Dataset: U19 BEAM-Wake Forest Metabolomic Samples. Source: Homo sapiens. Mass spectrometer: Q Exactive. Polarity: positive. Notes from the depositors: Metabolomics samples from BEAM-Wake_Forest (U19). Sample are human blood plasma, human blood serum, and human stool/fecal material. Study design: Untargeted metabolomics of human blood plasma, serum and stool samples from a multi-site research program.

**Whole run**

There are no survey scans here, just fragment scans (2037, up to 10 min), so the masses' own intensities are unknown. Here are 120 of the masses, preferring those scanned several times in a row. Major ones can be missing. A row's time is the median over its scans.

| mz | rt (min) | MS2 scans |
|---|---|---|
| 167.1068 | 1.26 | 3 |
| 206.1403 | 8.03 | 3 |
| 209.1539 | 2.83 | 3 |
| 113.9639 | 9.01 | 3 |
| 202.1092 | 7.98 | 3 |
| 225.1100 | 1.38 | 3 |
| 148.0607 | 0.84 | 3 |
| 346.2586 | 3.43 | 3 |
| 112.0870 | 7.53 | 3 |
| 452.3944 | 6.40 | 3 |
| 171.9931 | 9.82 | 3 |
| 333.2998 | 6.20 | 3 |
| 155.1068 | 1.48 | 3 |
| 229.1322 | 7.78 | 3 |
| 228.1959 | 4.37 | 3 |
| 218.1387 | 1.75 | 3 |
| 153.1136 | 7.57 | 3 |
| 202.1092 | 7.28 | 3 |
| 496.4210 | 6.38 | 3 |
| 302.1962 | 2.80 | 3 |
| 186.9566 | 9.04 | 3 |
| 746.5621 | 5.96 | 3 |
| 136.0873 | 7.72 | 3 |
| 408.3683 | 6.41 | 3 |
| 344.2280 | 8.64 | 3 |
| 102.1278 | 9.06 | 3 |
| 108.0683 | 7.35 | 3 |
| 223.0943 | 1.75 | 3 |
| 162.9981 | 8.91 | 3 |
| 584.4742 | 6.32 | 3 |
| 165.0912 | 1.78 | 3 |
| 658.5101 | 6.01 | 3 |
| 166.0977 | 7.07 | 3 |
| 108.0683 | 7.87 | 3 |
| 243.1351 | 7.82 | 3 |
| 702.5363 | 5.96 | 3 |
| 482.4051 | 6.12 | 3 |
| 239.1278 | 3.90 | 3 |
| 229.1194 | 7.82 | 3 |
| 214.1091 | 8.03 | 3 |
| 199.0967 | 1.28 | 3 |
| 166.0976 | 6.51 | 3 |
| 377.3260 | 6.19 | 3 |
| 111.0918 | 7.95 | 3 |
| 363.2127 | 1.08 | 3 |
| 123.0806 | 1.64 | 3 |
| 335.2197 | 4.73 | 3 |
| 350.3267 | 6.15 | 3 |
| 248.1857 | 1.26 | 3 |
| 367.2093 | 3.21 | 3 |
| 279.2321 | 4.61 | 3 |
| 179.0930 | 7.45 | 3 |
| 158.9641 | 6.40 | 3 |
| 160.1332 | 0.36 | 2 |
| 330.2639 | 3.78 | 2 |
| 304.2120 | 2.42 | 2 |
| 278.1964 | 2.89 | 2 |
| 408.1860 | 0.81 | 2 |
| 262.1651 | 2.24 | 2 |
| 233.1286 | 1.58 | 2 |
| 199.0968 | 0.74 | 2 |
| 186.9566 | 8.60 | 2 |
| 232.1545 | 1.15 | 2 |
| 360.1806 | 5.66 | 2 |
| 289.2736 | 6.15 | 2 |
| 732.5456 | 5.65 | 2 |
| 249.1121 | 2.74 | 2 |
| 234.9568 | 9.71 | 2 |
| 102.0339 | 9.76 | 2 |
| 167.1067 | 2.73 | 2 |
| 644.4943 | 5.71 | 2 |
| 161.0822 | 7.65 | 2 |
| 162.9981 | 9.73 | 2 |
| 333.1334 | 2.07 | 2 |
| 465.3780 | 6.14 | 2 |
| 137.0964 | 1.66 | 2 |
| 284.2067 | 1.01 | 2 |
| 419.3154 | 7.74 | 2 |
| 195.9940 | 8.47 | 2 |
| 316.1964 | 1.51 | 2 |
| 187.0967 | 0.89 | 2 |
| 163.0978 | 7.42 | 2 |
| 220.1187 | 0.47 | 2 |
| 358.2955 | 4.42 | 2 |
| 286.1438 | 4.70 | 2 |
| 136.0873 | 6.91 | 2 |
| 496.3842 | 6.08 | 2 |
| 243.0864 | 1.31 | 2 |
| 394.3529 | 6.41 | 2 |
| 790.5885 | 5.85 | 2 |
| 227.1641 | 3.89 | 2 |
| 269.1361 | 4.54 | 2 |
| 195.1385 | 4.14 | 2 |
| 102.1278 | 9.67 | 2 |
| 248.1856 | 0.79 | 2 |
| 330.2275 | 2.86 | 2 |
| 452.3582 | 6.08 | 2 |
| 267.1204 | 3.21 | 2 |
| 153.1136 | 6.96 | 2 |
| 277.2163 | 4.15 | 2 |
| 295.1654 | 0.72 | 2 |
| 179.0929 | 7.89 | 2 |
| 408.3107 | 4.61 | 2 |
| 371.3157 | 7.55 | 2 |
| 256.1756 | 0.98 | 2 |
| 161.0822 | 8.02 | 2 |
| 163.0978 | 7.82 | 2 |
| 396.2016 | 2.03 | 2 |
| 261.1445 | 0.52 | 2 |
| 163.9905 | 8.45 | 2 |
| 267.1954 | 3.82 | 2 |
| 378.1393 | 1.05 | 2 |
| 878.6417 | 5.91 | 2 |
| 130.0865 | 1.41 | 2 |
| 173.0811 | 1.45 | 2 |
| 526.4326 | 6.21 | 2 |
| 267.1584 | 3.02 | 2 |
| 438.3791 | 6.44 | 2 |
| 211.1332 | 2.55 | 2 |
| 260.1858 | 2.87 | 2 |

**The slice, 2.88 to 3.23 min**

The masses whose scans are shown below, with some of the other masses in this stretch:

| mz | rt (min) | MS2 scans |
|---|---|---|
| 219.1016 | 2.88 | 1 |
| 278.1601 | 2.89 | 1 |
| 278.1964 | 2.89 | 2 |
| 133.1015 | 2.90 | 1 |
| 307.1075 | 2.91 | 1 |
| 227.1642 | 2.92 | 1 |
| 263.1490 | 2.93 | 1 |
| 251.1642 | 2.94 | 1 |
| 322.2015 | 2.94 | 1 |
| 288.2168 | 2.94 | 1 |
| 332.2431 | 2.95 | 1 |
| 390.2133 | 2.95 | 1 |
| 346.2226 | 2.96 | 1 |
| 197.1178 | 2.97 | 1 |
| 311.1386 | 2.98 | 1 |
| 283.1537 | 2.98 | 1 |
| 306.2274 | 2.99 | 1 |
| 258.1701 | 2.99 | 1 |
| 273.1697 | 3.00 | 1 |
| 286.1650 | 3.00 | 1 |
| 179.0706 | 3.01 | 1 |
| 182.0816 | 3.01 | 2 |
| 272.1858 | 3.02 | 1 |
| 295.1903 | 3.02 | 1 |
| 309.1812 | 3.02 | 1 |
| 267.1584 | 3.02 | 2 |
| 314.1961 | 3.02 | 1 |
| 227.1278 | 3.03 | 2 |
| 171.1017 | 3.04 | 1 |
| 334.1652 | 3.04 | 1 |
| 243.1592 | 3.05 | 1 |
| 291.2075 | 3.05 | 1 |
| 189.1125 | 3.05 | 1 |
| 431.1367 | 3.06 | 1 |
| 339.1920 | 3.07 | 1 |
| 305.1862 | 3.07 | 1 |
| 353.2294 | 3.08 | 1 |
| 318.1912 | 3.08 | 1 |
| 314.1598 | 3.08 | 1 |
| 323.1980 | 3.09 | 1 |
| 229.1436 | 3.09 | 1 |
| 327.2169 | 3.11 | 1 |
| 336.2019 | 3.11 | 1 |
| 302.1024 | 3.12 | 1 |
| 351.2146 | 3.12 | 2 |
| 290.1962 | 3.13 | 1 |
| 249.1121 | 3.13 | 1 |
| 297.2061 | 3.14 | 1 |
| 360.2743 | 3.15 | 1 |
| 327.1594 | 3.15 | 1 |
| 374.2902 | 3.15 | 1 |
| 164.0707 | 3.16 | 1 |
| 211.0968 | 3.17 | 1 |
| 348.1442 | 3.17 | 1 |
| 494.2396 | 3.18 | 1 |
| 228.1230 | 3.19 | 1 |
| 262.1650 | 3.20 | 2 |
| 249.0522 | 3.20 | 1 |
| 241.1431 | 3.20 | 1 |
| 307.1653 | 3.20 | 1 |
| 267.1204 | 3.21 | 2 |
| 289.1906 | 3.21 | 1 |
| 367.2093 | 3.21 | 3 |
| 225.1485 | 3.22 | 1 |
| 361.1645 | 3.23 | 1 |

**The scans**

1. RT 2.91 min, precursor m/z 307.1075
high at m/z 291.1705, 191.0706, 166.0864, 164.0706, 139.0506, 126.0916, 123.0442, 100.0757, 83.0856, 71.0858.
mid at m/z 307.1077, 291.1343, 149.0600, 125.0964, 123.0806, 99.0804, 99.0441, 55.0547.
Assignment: Tentative composition C18H15N2O3+.

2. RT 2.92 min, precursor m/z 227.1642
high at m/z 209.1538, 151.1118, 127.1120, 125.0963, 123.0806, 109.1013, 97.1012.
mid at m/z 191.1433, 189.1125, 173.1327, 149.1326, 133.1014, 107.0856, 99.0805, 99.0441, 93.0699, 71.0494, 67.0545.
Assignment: The ion is C13H23O3+.
Peak formulas, by exact mass:
209.1538: C13H21O2+ (H2O lost)
191.1433: C13H19O+ (2 H2O lost)
173.1327: C13H17+ (3 H2O lost)
151.1118: C10H15O+ (C3H8O2 lost)
149.1326: C11H17+ (C2H6O3 lost)
133.1014: C10H13+
127.1120: C8H15O+
125.0963: C8H13O+
123.0806: C8H11O+
109.1013: C8H13+
107.0856: C8H11+
99.0805: C6H11O+
99.0441: C5H7O2+
97.1012: C7H13+
93.0699: C7H9+
71.0494: C4H7O+
67.0545: C5H7+

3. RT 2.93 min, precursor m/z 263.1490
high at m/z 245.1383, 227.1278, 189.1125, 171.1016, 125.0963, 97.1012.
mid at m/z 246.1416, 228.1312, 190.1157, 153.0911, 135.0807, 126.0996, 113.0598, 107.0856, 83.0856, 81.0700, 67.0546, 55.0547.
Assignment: Level 3: C12H22O6 | [M+H]+ | MG 9:1;O2 or isomer. Only the carbons, unsaturation and extra oxygens of the chain are known.
Peak formulas, by exact mass:
245.1383: C12H21O5+ (H2O lost)
227.1278: C12H19O4+ (2 H2O lost)
189.1125: C9H17O4+ (C3H6O2 lost)
171.1016: C9H15O3+ (C3H8O3 lost)
153.0911: C9H13O2+
135.0807: C9H11O+
125.0963: C8H13O+
107.0856: C8H11+
97.1012: C7H13+
83.0856: C6H11+
81.0700: C6H9+
67.0546: C5H7+
55.0547: C4H7+

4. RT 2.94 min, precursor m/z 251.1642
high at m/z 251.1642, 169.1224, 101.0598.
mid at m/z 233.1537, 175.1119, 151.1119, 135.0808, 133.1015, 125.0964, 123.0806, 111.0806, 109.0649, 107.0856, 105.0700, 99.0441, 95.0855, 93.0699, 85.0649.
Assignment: The ion is C15H23O3+.
Peak formulas, by exact mass:
251.1642: C15H23O3+ (precursor)
233.1537: C15H21O2+ (H2O lost)
175.1119: C12H15O+ (C3H8O2 lost)
169.1224: C10H17O2+ (C5H6O lost)
151.1119: C10H15O+
135.0808: C9H11O+
133.1015: C10H13+
125.0964: C8H13O+
123.0806: C8H11O+
111.0806: C7H11O+
109.0649: C7H9O+
107.0856: C8H11+
105.0700: C8H9+
101.0598: C5H9O2+
99.0441: C5H7O2+
95.0855: C7H11+
93.0699: C7H9+
85.0649: C5H9O+

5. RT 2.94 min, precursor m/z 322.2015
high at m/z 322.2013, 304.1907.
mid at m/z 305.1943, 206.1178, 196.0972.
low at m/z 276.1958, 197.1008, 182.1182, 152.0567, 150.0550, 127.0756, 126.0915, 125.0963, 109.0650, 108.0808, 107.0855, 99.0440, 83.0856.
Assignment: Ion C18H28NO4+, likely [M+H]+ of C18H27NO4; structure open.
Chance of each structure for C18H27NO4 [M+H]+:
7-[5-[(E)-3-oxooct-1-enyl]-1,3-oxazol-4-yl]heptanoic acid, CCCCCC(=O)C=Cc1ocnc1CCCCCCC(=O)O: 5%
4-(10-carboxydecylamino)benzoic acid, O=C(O)CCCCCCCCCCNc1ccc(C(=O)O)cc1: 5%
not listed: 90%
Peak formulas, by exact mass:
322.2013: C18H28NO4+ (precursor)
304.1907: C18H26NO3+ (H2O lost)
276.1958: C17H26NO2+ (CH2O2 lost)
206.1178: C12H16NO2+
196.0972: C10H14NO3+
108.0808: C7H10N+

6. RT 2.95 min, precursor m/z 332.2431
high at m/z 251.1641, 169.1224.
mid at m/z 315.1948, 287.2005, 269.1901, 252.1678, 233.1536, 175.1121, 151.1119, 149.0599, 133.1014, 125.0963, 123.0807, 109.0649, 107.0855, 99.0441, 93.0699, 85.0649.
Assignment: Tentative composition C17H34NO5+. A better scan would help confirm this.
Peak formulas, by exact mass:
251.1641: C15H23O3+
233.1536: C15H21O2+
175.1121: C12H15O+
169.1224: C10H17O2+
151.1119: C10H15O+
149.0599: C9H9O2+
133.1014: C10H13+
125.0963: C8H13O+
123.0807: C8H11O+
109.0649: C7H9O+
107.0855: C8H11+
99.0441: C5H7O2+
93.0699: C7H9+
85.0649: C5H9O+

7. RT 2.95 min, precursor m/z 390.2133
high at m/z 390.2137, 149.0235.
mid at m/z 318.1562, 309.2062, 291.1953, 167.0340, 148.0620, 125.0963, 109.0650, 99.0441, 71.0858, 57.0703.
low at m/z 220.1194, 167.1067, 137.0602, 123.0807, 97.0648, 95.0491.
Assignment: Small ions: 148.0620 C6H6N5+, 137.0602 C8H9O2+, 125.0963 C8H13O+, 123.0807 C8H11O+, 109.0650 C7H9O+, 99.0441 C5H7O2+, 97.0648 C6H9O+, 71.0858 C5H11+, 57.0703 C4H9+. Candidate ion formulas, none certain: C19H28N5O4+, score 0.22. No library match.

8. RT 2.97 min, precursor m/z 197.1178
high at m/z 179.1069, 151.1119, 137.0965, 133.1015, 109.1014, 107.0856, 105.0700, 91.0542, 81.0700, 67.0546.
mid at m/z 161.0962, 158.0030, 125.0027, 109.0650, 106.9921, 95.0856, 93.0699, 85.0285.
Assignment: The ion is C11H17O3+.
Peak formulas, by exact mass:
179.1069: C11H15O2+ (H2O lost)
161.0962: C11H13O+ (2 H2O lost)
151.1119: C10H15O+ (CH2O2 lost)
137.0965: C9H13O+ (C2H4O2 lost)
133.1015: C10H13+ (CH2O2 + H2O lost)
109.1014: C8H13+ (C3H4O3 lost)
109.0650: C7H9O+ (C4H8O2 lost)
107.0856: C8H11+ (C3H6O3 lost)
105.0700: C8H9+ (C3H8O3 lost)
95.0856: C7H11+
93.0699: C7H9+
91.0542: C7H7+
85.0285: C4H5O2+
81.0700: C6H9+
67.0546: C5H7+

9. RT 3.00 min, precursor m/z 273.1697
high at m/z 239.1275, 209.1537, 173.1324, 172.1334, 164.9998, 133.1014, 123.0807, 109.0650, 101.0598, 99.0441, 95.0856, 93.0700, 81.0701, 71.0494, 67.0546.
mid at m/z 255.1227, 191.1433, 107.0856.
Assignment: The ion is C14H25O5+.
Peak formulas, by exact mass:
239.1275: C13H19O4+
209.1537: C13H21O2+ (CH2O2 + H2O lost)
191.1433: C13H19O+
173.1324: C13H17+
133.1014: C10H13+
123.0807: C8H11O+
109.0650: C7H9O+
107.0856: C8H11+
101.0598: C5H9O2+
99.0441: C5H7O2+
95.0856: C7H11+
93.0700: C7H9+
81.0701: C6H9+
71.0494: C4H7O+
67.0546: C5H7+

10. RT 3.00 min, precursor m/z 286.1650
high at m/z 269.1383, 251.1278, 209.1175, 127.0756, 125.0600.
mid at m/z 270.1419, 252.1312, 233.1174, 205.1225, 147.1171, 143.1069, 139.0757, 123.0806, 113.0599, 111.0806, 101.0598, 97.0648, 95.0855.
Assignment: Ion C14H24NO5+, likely [M+NH4]+ of C14H20O5; structure open.
Peak formulas, by exact mass:
269.1383: C14H21O5+ (NH3 lost)
251.1278: C14H19O4+ (H2O + NH3 lost)
233.1174: C14H17O3+ (2 H2O + NH3 lost)
209.1175: C12H17O3+ (C2H7NO2 lost)
205.1225: C13H17O2+
147.1171: C11H15+
143.1069: C8H15O2+
139.0757: C8H11O2+
127.0756: C7H11O2+
125.0600: C7H9O2+
123.0806: C8H11O+
113.0599: C6H9O2+
111.0806: C7H11O+
101.0598: C5H9O2+
97.0648: C6H9O+
95.0855: C7H11+

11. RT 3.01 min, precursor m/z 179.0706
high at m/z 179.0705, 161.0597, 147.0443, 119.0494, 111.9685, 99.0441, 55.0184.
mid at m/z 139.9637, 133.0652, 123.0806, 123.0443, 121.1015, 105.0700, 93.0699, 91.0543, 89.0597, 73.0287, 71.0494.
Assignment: The ion is C10H11O3+.
Peak formulas, by exact mass:
179.0705: C10H11O3+ (precursor)
161.0597: C10H9O2+ (H2O lost)
147.0443: C9H7O2+ (CH4O lost)
133.0652: C9H9O+ (CH2O2 lost)
123.0806: C8H11O+ (C2O2 lost)
123.0443: C7H7O2+ (C3H4O lost)
119.0494: C8H7O+ (C2H4O2 lost)
105.0700: C8H9+ (C2H2O3 lost)
99.0441: C5H7O2+ (C5H4O lost)
93.0699: C7H9+ (C3H2O3 lost)
91.0543: C7H7+ (C3H4O3 lost)
73.0287: C3H5O2+
71.0494: C4H7O+
55.0184: C3H3O+

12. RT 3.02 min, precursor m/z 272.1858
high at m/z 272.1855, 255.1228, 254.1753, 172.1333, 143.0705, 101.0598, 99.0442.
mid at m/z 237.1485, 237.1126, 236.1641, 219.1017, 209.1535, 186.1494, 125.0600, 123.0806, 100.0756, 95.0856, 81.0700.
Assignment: The ion is C14H26NO4+.
Peak formulas, by exact mass:
272.1855: C14H26NO4+ (precursor)
254.1753: C14H24NO3+ (H2O lost)
237.1485: C14H21O3+ (H2O + NH3 lost)
236.1641: C14H22NO2+ (2 H2O lost)
209.1535: C13H21O2+ (CH5NO2 lost)
186.1494: C10H20NO2+ (C4H6O2 lost)
172.1333: C9H18NO2+
143.0705: C7H11O3+
125.0600: C7H9O2+
123.0806: C8H11O+
101.0598: C5H9O2+
99.0442: C5H7O2+
95.0856: C7H11+
81.0700: C6H9+

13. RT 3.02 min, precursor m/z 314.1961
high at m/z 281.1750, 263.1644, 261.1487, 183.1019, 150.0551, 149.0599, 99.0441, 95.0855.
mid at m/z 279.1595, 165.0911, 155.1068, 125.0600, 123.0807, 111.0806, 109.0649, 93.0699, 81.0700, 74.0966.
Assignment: Tentative composition C16H28NO5+.
Peak formulas, by exact mass:
279.1595: C16H23O4+ (H2O + NH3 lost)
261.1487: C16H21O3+ (2 H2O + NH3 lost)
183.1019: C10H15O3+
165.0911: C10H13O2+
155.1068: C9H15O2+
150.0551: C8H8NO2+
149.0599: C9H9O2+
125.0600: C7H9O2+
123.0807: C8H11O+
111.0806: C7H11O+
109.0649: C7H9O+
99.0441: C5H7O2+
95.0855: C7H11+
93.0699: C7H9+
81.0700: C6H9+

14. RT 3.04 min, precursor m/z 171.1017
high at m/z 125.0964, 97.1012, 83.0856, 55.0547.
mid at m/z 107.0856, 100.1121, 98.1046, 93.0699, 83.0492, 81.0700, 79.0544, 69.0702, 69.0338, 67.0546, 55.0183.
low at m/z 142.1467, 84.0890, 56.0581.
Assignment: The ion is C9H15O3+.
Peak formulas, by exact mass:
125.0964: C8H13O+ (CH2O2 lost)
107.0856: C8H11+ (CH2O2 + H2O lost)
97.1012: C7H13+ (C2H2O3 lost)
93.0699: C7H9+ (C2H6O3 lost)
83.0856: C6H11+ (C3H4O3 lost)
83.0492: C5H7O+ (C4H8O2 lost)
81.0700: C6H9+ (C3H6O3 lost)
79.0544: C6H7+ (C3H8O3 lost)
69.0702: C5H9+
69.0338: C4H5O+
67.0546: C5H7+
55.0547: C4H7+
55.0183: C3H3O+

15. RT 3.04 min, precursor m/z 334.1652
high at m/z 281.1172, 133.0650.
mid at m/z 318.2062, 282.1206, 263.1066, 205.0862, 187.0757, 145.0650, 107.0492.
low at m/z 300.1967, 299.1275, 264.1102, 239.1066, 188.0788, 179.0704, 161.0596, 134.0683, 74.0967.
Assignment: Ion C18H24NO5+, likely [M+NH4]+ of C18H20O5; structure open.
Peak formulas, by exact mass:
281.1172: C18H17O3+ (2 H2O + NH3 lost)
263.1066: C18H15O2+
239.1066: C16H15O2+
205.0862: C12H13O3+
187.0757: C12H11O2+
161.0596: C10H9O2+
145.0650: C10H9O+
133.0650: C9H9O+
107.0492: C7H7O+

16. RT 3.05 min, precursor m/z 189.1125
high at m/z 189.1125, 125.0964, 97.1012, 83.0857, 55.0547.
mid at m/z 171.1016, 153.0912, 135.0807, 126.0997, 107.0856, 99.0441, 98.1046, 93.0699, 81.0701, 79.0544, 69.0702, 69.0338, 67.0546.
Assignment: [M+H]+ of Azelaic acid (C9H16O4); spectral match. O=C(O)CCCCCCCC(=O)O.
Peak formulas, by exact mass:
189.1125: C9H17O4+ (precursor)
171.1016: C9H15O3+ (H2O lost)
153.0912: C9H13O2+ (2 H2O lost)
135.0807: C9H11O+ (3 H2O lost)
125.0964: C8H13O+ (CH2O2 + H2O lost)
107.0856: C8H11+
97.1012: C7H13+ (C2H4O4 lost)
93.0699: C7H9+
83.0857: C6H11+
81.0701: C6H9+
79.0544: C6H7+
69.0702: C5H9+
69.0338: C4H5O+
67.0546: C5H7+
55.0547: C4H7+

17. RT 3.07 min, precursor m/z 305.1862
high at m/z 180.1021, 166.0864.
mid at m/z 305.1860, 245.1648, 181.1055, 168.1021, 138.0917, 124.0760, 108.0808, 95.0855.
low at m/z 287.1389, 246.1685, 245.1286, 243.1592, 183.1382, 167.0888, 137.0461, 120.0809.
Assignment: The ion is C17H25N2O3+.
Peak formulas, by exact mass:
305.1860: C17H25N2O3+ (precursor)
245.1648: C15H21N2O+ (C2H4O2 lost)
183.1382: C11H19O2+
180.1021: C10H14NO2+
168.1021: C9H14NO2+
166.0864: C9H12NO2+
138.0917: C8H12NO+
124.0760: C7H10NO+
108.0808: C7H10N+
95.0855: C7H11+

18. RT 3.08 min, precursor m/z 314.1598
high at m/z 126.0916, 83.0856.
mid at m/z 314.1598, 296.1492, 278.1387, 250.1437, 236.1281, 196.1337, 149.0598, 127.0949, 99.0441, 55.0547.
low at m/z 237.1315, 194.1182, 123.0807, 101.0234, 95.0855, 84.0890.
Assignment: The ion is C15H24NO6+. Class: Carboxylic acids and derivatives.
Peak formulas, by exact mass:
314.1598: C15H24NO6+ (precursor)
296.1492: C15H22NO5+ (H2O lost)
278.1387: C15H20NO4+ (2 H2O lost)
250.1437: C14H20NO3+ (CH2O2 + H2O lost)
236.1281: C13H18NO3+ (C2H6O3 lost)
196.1337: C11H18NO2+
149.0598: C9H9O2+
126.0916: C7H12NO+
99.0441: C5H7O2+
95.0855: C7H11+
83.0856: C6H11+
55.0547: C4H7+

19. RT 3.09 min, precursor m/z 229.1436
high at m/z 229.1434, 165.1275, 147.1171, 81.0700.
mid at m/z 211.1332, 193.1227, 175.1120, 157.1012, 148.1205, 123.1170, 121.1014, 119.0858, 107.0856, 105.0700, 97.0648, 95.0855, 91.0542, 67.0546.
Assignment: [M+H]+ of C12H20O4. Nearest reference: FA 12:2;O2; the fit is partial.
Peak formulas, by exact mass:
229.1434: C12H21O4+ (precursor)
193.1227: C12H17O2+ (2 H2O lost)
175.1120: C12H15O+ (3 H2O lost)
165.1275: C11H17O+ (CH2O2 + H2O lost)
157.1012: C12H13+
147.1171: C11H15+
123.1170: C9H15+
121.1014: C9H13+
119.0858: C9H11+
107.0856: C8H11+
105.0700: C8H9+
97.0648: C6H9O+
95.0855: C7H11+
91.0542: C7H7+
81.0700: C6H9+
67.0546: C5H7+

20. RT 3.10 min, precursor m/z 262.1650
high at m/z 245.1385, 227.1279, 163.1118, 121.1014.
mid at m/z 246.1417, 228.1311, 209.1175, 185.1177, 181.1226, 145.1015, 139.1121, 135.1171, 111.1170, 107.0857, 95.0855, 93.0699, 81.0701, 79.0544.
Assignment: The ion is C12H24NO5+.
Peak formulas, by exact mass:
245.1385: C12H21O5+ (NH3 lost)
227.1279: C12H19O4+ (H2O + NH3 lost)
209.1175: C12H17O3+ (2 H2O + NH3 lost)
185.1177: C10H17O3+ (C2H7NO2 lost)
181.1226: C11H17O2+
163.1118: C11H15O+
145.1015: C11H13+
139.1121: C9H15O+
135.1171: C10H15+
121.1014: C9H13+
111.1170: C8H15+
107.0857: C8H11+
95.0855: C7H11+
93.0699: C7H9+
81.0701: C6H9+
79.0544: C6H7+

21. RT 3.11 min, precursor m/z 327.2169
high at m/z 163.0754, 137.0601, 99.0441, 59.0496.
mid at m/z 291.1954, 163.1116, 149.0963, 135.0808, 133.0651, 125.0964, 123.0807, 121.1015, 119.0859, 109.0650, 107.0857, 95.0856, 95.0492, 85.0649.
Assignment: The ion is C18H31O5+.
Peak formulas, by exact mass:
291.1954: C18H27O3+ (2 H2O lost)
163.1116: C11H15O+
163.0754: C10H11O2+
149.0963: C10H13O+
137.0601: C8H9O2+
135.0808: C9H11O+
133.0651: C9H9O+
125.0964: C8H13O+
123.0807: C8H11O+
121.1015: C9H13+
119.0859: C9H11+
109.0650: C7H9O+
107.0857: C8H11+
99.0441: C5H7O2+
95.0856: C7H11+
95.0492: C6H7O+
85.0649: C5H9O+
59.0496: C3H7O+

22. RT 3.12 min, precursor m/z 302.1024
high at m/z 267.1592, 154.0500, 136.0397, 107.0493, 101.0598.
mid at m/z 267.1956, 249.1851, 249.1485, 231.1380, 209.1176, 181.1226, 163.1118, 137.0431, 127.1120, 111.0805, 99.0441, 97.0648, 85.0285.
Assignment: Ion C16H16NO5+, likely [M+H]+ of C16H15NO5; structure open.
Peak formulas, by exact mass:
154.0500: C7H8NO3+
136.0397: C7H6NO2+
111.0805: C7H11O+
107.0493: C7H7O+
101.0598: C5H9O2+
99.0441: C5H7O2+
97.0648: C6H9O+
85.0285: C4H5O2+

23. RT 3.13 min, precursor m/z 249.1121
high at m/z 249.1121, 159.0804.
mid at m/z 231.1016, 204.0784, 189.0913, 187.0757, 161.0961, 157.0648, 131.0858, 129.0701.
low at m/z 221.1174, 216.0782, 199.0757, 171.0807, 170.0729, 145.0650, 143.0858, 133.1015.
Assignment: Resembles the [M+H-H2O]+ spectrum of 1-[3-hydroxy-2-(2-hydroxypropan-2-yl)-2,3-dihydro-1-benzofuran-5-yl]ethanone (CC(=O)c1ccc2c(c1)C(O)C(C(C)(C)O)O2, m/z 219.1016); the precursor differs by +CH2O. Ion formula C14H17O4+. The link is tentative.
Peak formulas, by exact mass:
249.1121: C14H17O4+ (precursor)
231.1016: C14H15O3+ (H2O lost)
216.0782: C13H12O3+•
204.0784: C12H12O3+•
199.0757: C13H11O2+
189.0913: C12H13O2+ (C2H4O2 lost)
187.0757: C12H11O2+ (C2H6O2 lost)
171.0807: C12H11O+ (C2H6O3 lost)
161.0961: C11H13O+ (C3H4O3 lost)
159.0804: C11H11O+ (C3H6O3 lost)
157.0648: C11H9O+ (C3H8O3 lost)
145.0650: C10H9O+
133.1015: C10H13+
131.0858: C10H11+
129.0701: C10H9+

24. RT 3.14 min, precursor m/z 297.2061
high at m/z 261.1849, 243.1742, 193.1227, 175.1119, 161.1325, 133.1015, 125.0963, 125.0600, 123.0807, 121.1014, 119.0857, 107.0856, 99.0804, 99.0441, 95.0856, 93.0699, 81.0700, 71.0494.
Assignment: The ion is C17H29O4+.
Peak formulas, by exact mass:
261.1849: C17H25O2+ (2 H2O lost)
243.1742: C17H23O+ (3 H2O lost)
193.1227: C12H17O2+
161.1325: C12H17+
133.1015: C10H13+
125.0963: C8H13O+
125.0600: C7H9O2+
123.0807: C8H11O+
121.1014: C9H13+
119.0857: C9H11+
107.0856: C8H11+
99.0804: C6H11O+
99.0441: C5H7O2+
95.0856: C7H11+
93.0699: C7H9+
81.0700: C6H9+
71.0494: C4H7O+

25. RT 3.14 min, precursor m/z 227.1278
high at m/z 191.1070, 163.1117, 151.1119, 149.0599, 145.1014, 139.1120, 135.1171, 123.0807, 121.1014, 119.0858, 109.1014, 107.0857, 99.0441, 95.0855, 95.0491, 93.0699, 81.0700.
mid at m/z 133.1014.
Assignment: The ion is C12H19O4+.
Peak formulas, by exact mass:
191.1070: C12H15O2+ (2 H2O lost)
163.1117: C11H15O+ (CH2O2 + H2O lost)
151.1119: C10H15O+ (C2H4O3 lost)
149.0599: C9H9O2+
145.1014: C11H13+
139.1120: C9H15O+ (C3H4O3 lost)
135.1171: C10H15+ (C2H4O4 lost)
133.1014: C10H13+ (C2H6O4 lost)
123.0807: C8H11O+
121.1014: C9H13+
119.0858: C9H11+
109.1014: C8H13+
107.0857: C8H11+
99.0441: C5H7O2+
95.0855: C7H11+
95.0491: C6H7O+
93.0699: C7H9+
81.0700: C6H9+

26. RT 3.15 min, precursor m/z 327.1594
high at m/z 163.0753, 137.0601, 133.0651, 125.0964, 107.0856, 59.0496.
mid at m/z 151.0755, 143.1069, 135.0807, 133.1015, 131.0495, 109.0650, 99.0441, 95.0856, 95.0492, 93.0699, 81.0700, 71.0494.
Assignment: Tentative composition C20H23O4+.
Peak formulas, by exact mass:
163.0753: C10H11O2+
151.0755: C9H11O2+
143.1069: C8H15O2+
137.0601: C8H9O2+
135.0807: C9H11O+
133.1015: C10H13+
133.0651: C9H9O+
131.0495: C9H7O+
125.0964: C8H13O+
109.0650: C7H9O+
107.0856: C8H11+
99.0441: C5H7O2+
95.0856: C7H11+
95.0492: C6H7O+
93.0699: C7H9+
81.0700: C6H9+
71.0494: C4H7O+
59.0496: C3H7O+

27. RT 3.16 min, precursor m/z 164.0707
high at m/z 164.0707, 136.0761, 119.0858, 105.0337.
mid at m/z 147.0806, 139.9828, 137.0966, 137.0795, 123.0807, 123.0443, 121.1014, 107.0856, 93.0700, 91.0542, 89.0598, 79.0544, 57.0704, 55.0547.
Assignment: The ion is C9H10NO2+.
Peak formulas, by exact mass:
164.0707: C9H10NO2+ (precursor)
136.0761: C8H10NO+ (CO lost)
123.0443: C7H7O2+ (C2H3N lost)
105.0337: C7H5O+ (C2H5NO lost)
93.0700: C7H9+ (C2HNO2 lost)
91.0542: C7H7+ (C2H3NO2 lost)
79.0544: C6H7+ (C3H3NO2 lost)
55.0547: C4H7+

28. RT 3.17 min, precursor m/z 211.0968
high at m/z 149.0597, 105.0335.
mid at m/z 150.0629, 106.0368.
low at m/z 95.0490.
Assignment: Ion C11H15O4+, likely [M+H]+ of C11H14O4; structure open.
Chance of each structure for C11H14O4 [M+H]+:
2-(2-Hydroxyethoxy)ethyl benzoate, O=C(OCCOCCO)c1ccccc1: 60%
not listed: 40%
Peak formulas, by exact mass:
149.0597: C9H9O2+ (C2H6O2 lost)
105.0335: C7H5O+

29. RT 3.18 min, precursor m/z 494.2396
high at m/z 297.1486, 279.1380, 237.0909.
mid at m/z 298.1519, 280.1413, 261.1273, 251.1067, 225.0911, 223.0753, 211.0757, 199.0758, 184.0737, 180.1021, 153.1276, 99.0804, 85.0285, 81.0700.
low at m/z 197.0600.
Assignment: Ion C25H36NO9+, likely [M+NH4]+ of C25H32O9; structure open.
Peak formulas, by exact mass:
297.1486: C19H21O3+
261.1273: C19H17O+
251.1067: C17H15O2+
237.0909: C16H13O2+
225.0911: C15H13O2+
223.0753: C15H11O2+
211.0757: C14H11O2+
199.0758: C13H11O2+
197.0600: C13H9O2+
180.1021: C10H14NO2+
153.1276: C10H17O+
99.0804: C6H11O+
85.0285: C4H5O2+
81.0700: C6H9+

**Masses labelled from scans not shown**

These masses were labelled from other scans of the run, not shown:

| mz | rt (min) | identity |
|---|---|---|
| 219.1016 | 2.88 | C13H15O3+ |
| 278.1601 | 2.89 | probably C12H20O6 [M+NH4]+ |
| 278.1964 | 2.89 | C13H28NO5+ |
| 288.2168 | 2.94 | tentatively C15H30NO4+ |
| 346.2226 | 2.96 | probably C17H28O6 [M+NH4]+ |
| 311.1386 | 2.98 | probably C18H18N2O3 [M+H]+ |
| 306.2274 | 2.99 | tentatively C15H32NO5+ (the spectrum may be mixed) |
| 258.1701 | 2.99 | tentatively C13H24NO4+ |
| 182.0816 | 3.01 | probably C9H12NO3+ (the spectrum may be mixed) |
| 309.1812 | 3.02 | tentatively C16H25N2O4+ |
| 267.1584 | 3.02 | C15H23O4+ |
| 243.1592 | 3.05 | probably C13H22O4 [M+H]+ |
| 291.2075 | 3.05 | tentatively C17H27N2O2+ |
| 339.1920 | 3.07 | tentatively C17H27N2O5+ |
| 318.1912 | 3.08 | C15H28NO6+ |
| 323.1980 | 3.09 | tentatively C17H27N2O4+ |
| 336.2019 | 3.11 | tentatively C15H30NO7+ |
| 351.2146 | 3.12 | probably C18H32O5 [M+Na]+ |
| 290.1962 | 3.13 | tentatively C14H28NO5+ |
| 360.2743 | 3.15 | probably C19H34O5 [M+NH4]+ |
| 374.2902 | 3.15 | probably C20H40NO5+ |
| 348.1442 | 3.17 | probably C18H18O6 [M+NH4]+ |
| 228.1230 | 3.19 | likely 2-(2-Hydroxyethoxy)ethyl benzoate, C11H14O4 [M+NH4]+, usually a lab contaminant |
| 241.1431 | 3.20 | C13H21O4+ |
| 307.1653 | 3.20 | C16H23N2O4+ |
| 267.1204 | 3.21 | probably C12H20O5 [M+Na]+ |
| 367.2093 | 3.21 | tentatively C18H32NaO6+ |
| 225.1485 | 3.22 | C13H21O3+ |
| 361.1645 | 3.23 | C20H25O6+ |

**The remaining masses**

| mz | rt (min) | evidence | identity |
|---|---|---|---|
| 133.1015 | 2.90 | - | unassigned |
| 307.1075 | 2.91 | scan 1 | tentatively C18H15N2O3+ |
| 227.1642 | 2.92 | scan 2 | C13H23O3+ |
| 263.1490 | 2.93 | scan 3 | tentatively MG 9:1;O2 or an isomer, C12H22O6 [M+H]+ |
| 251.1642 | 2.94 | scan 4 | C15H23O3+ |
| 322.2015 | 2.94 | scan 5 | probably C18H27NO4 [M+H]+ |
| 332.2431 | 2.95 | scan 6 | tentatively C17H34NO5+ |
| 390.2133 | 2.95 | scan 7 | unassigned |
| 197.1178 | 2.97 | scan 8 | C11H17O3+ |
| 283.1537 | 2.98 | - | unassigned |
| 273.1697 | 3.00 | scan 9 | C14H25O5+ |
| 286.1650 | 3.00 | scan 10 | probably C14H20O5 [M+NH4]+ |
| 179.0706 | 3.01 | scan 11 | C10H11O3+ |
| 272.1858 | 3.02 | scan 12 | C14H26NO4+ |
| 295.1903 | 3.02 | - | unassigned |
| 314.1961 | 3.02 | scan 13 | tentatively C16H28NO5+ |
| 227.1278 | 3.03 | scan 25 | C12H19O4+ |
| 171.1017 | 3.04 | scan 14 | C9H15O3+ |
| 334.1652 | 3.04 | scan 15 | probably C18H20O5 [M+NH4]+ |
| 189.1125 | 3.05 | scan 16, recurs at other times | putatively Azelaic acid, C9H16O4 [M+H]+ (perhaps background, or a peak's tail) |
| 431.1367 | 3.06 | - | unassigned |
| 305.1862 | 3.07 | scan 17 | C17H25N2O3+ |
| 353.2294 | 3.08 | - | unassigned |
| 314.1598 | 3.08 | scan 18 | C15H24NO6+ |
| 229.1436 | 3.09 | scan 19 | tentatively FA 12:2;O2 or an isomer, C12H20O4 [M+H]+ |
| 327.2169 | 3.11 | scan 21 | C18H31O5+ |
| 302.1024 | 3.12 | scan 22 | probably C16H15NO5 [M+H]+ |
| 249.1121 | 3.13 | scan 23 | C14H17O4+ |
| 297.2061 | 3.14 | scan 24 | C17H29O4+ |
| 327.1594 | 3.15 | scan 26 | tentatively C20H23O4+ |
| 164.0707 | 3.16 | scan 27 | C9H10NO2+ |
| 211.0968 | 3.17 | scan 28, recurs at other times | probably C11H14O4 [M+H]+ (perhaps background, or a peak's tail) |
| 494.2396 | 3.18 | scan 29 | probably C25H32O9 [M+NH4]+ |
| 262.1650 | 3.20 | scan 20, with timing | probably [M+NH4]+ of the molecule that gives 267.1204 (C12H20O5) |
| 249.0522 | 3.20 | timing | probably [M+K]+ of the molecule that gives 228.1230 (likely 2-(2-Hydroxyethoxy)ethyl benzoate), usually a lab contaminant |
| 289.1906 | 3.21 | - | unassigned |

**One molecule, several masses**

- At 3.19 min, 2 masses probably come from one molecule, likely 2-(2-Hydroxyethoxy)ethyl benzoate (C11H14O4), usually a lab contaminant: 228.1230 [M+NH4]+ and 249.0522 [M+K]+.
- At 3.21 min, 2 masses probably come from one molecule, C12H20O5: 267.1204 [M+Na]+ and 262.1650 [M+NH4]+.